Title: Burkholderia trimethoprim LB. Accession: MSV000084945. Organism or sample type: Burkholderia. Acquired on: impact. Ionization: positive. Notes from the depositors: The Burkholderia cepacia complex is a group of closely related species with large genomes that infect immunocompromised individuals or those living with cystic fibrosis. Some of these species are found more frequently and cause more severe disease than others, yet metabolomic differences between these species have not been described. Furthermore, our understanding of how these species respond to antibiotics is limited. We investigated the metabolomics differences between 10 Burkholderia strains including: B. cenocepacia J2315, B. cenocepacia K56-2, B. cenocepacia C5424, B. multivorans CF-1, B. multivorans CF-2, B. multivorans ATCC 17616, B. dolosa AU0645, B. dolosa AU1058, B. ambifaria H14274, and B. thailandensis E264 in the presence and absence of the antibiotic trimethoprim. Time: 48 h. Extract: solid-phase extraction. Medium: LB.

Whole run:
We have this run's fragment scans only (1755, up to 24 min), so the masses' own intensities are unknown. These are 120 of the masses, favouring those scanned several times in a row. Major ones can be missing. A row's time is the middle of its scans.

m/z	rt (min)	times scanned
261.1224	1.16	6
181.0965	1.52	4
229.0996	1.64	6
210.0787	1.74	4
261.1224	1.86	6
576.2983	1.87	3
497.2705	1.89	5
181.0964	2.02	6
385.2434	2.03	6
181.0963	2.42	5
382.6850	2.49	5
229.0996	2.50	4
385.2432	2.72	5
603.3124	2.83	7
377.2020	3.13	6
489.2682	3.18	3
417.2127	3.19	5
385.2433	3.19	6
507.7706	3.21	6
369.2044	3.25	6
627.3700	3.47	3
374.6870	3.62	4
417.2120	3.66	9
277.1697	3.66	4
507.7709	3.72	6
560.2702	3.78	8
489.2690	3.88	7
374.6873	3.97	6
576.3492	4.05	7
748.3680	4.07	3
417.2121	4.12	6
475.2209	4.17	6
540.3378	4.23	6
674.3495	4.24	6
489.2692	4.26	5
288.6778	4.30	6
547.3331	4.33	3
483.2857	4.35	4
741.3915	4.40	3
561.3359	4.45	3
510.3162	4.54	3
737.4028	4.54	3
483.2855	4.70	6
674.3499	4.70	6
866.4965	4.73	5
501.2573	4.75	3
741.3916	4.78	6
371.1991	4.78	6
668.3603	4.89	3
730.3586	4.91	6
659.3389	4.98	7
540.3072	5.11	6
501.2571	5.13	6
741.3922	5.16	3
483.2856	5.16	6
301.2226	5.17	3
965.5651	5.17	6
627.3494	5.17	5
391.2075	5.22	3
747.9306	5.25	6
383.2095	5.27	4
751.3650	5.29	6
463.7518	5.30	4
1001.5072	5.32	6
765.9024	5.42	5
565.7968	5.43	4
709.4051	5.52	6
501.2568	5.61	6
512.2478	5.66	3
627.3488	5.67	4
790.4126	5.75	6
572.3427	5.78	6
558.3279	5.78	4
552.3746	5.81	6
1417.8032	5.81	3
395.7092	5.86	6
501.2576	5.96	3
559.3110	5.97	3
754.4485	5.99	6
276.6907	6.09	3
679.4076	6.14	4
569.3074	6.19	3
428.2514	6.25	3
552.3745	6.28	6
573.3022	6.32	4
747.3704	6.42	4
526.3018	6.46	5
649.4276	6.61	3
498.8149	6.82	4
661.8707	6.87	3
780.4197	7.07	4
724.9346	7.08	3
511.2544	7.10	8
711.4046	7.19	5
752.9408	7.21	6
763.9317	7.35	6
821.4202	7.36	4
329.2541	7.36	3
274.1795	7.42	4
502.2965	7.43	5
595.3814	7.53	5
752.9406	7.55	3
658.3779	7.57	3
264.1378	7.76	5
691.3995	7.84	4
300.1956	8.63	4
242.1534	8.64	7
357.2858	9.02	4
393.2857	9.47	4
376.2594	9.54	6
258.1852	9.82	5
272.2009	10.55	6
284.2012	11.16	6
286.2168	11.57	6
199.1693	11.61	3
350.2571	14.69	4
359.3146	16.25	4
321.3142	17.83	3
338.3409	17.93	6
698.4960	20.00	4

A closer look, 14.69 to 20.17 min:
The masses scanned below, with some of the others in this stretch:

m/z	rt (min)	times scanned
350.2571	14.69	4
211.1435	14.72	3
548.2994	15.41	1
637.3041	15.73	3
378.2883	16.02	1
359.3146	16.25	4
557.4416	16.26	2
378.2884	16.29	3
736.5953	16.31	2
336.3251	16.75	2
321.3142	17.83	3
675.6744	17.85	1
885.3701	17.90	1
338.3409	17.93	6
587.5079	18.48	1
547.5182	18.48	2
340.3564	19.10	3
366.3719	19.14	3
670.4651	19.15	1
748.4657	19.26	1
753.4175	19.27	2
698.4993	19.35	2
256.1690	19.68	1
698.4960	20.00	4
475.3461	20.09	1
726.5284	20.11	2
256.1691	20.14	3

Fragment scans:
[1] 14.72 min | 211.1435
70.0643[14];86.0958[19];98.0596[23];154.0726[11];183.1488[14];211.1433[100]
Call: C11H18N2O2, [M+H]+: Cyclo(proline-leucine) or an isomer (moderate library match). C1CC2C(=O)NC(CC(C)C)C(=O)N2C1. (Carboxylic acids and derivatives).
Peak assignments:
70.0643 = C4H8N+
86.0958 = C5H12N+
98.0596 = C5H8NO+
154.0726 = C7H10N2O2+•
211.1433 = C11H19N2O2+ precursor

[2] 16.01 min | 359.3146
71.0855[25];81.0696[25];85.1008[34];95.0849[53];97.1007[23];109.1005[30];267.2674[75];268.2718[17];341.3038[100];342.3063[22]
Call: Tentative: MG 18:0 (C21H42O4, [M+H]+). Belongs to monoacylglycerol.
Peak assignments:
71.0855 = C5H11+
81.0696 = C6H9+
85.1008 = C6H13+
95.0849 = C7H11+
97.1007 = C7H13+
109.1005 = C8H13+
267.2674 = C18H35O+ (C3H8O3 lost)
341.3038 = C21H41O3+ (H2O lost)

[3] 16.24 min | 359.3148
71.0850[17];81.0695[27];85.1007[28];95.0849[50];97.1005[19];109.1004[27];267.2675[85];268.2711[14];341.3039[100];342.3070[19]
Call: Level 3: C21H42O4 | [M+H]+ | MG 18:0 or isomer. Branching and the place of the chain on the backbone are not determined. (monoacylglycerol).
Peak assignments:
71.0850 = C5H11+
81.0695 = C6H9+
85.1007 = C6H13+
95.0849 = C7H11+
97.1005 = C7H13+
109.1004 = C8H13+
267.2675 = C18H35O+ (C3H8O3 lost)
341.3039 = C21H41O3+ (H2O lost)

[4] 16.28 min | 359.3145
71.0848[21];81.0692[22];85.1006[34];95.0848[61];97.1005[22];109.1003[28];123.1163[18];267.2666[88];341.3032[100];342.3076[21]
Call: [M+H]+ of MG 18:0, C21H42O4; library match, given at the level the spectrum supports. Branching and the place of the chain on the backbone are not determined. Belongs to monoacylglycerol.
Peak assignments:
71.0848 = C5H11+
81.0692 = C6H9+
85.1006 = C6H13+
95.0848 = C7H11+
97.1005 = C7H13+
109.1003 = C8H13+
123.1163 = C9H15+
267.2666 = C18H35O+ (C3H8O3 lost)
341.3032 = C21H41O3+ (H2O lost)

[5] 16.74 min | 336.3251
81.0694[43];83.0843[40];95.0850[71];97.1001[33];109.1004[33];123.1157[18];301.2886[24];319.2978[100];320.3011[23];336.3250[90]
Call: The ion is C22H42NO+. Estimated probability 0.99.
Peak assignments:
81.0694 = C6H9+
83.0843 = C6H11+
95.0850 = C7H11+
97.1001 = C7H13+
109.1004 = C8H13+
123.1157 = C9H15+
301.2886 = C22H37+ (H2O + NH3 lost)
319.2978 = C22H39O+ (NH3 lost)
336.3250 = C22H42NO+ precursor

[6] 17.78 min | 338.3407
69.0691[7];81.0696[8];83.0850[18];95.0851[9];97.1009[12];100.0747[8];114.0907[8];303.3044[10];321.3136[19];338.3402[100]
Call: Ion C22H44NO+, likely [M+H]+ of C22H43NO; structure open. Estimated probability 0.96. Class: Fatty Acyls.
Peak assignments:
69.0691 = C5H9+
81.0696 = C6H9+
83.0850 = C6H11+
95.0851 = C7H11+
97.1009 = C7H13+
100.0747 = C5H10NO+
114.0907 = C6H12NO+
303.3044 = C22H39+ (H2O + NH3 lost)
321.3136 = C22H41O+ (NH3 lost)
338.3402 = C22H44NO+ precursor

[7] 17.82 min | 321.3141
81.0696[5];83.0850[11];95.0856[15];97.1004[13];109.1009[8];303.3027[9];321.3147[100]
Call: The ion is C22H41O+. Estimated probability 0.99.
Peak assignments:
81.0696 = C6H9+
83.0850 = C6H11+
95.0856 = C7H11+
97.1004 = C7H13+
109.1009 = C8H13+
303.3027 = C22H39+ (H2O lost)
321.3147 = C22H41O+ precursor

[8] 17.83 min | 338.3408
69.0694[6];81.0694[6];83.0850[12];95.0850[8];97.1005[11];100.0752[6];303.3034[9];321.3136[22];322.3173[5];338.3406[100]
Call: C22H43NO, seen as [M+H]+: FA 22:1 amide. (fatty acid amide).
Peak assignments:
81.0694 = C6H9+
83.0850 = C6H11+
95.0850 = C7H11+
97.1005 = C7H13+
100.0752 = C5H10NO+
303.3034 = C22H39+ (H2O + NH3 lost)
321.3136 = C22H41O+ (NH3 lost)
338.3406 = C22H44NO+ precursor

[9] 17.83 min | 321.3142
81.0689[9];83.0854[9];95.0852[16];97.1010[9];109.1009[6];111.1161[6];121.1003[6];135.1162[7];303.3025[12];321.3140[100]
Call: The ion is C22H41O+. Estimated probability 1.00. Class: Fatty Acyls.
Peak assignments:
81.0689 = C6H9+
83.0854 = C6H11+
95.0852 = C7H11+
97.1010 = C7H13+
109.1009 = C8H13+
111.1161 = C8H15+
121.1003 = C9H13+
135.1162 = C10H15+
303.3025 = C22H39+ (H2O lost)
321.3140 = C22H41O+ precursor

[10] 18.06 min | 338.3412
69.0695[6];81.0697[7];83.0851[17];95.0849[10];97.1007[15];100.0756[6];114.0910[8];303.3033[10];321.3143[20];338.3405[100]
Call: Ion C22H44NO+, likely [M+H]+ of C22H43NO; structure open. Estimated probability 0.97. Class: Fatty Acyls.
Peak assignments:
69.0695 = C5H9+
81.0697 = C6H9+
83.0851 = C6H11+
95.0849 = C7H11+
97.1007 = C7H13+
100.0756 = C5H10NO+
114.0910 = C6H12NO+
303.3033 = C22H39+ (H2O + NH3 lost)
321.3143 = C22H41O+ (NH3 lost)
338.3405 = C22H44NO+ precursor

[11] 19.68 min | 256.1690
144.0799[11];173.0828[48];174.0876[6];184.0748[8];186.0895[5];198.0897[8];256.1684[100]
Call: The ion is C17H22NO+. Estimated probability 1.00. Class: Quinolines and derivatives.
Peak assignments:
144.0799 = C10H10N+
173.0828 = C11H11NO+•
184.0748 = C12H10NO+ (C5H12 lost)
198.0897 = C13H12NO+ (C4H10 lost)
256.1684 = C17H22NO+ precursor

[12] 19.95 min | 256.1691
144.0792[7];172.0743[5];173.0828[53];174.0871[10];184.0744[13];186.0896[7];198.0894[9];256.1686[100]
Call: The ion is C17H22NO+. Estimated probability 1.00. Class: Quinolines and derivatives.
Peak assignments:
172.0743 = C11H10NO+ (C6H12 lost)
173.0828 = C11H11NO+•
256.1686 = C17H22NO+ precursor

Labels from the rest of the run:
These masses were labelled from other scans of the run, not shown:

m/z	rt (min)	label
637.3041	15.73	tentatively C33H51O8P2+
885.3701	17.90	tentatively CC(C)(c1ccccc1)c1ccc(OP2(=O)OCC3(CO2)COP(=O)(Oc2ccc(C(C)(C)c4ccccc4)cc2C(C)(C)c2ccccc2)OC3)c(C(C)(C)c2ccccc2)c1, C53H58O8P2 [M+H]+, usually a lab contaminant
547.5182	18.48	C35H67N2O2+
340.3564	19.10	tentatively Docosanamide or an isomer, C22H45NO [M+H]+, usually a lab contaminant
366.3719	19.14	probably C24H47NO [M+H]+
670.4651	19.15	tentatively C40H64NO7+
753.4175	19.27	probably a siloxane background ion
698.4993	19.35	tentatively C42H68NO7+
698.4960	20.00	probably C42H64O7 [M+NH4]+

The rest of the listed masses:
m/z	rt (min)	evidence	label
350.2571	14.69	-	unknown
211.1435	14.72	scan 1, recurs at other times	tentatively Cyclo(proline-leucine) or an isomer, C11H18N2O2 [M+H]+ (perhaps background, or a peak's tail)
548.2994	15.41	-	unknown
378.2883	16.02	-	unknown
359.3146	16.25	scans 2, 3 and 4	putatively MG 18:0, C21H42O4 [M+H]+
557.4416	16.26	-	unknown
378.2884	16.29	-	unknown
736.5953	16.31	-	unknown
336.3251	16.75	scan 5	C22H42NO+
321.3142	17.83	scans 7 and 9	C22H41O+
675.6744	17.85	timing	probably [2M+H]+ of the molecule that gives 338.3409 (putatively FA 22:1 amide), usually a lab contaminant
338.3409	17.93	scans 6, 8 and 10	putatively FA 22:1 amide, C22H43NO [M+H]+, usually a lab contaminant
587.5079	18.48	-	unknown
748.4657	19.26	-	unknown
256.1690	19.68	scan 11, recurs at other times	C17H22NO+ (perhaps background, or a peak's tail)
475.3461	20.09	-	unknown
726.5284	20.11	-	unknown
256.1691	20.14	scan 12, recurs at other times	C17H22NO+ (perhaps background, or a peak's tail)

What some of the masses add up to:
- At 17.93 min, 2 masses probably come from one molecule, putatively FA 22:1 amide (C22H43NO), usually a lab contaminant: 338.3409 [M+H]+ and 675.6744 [2M+H]+.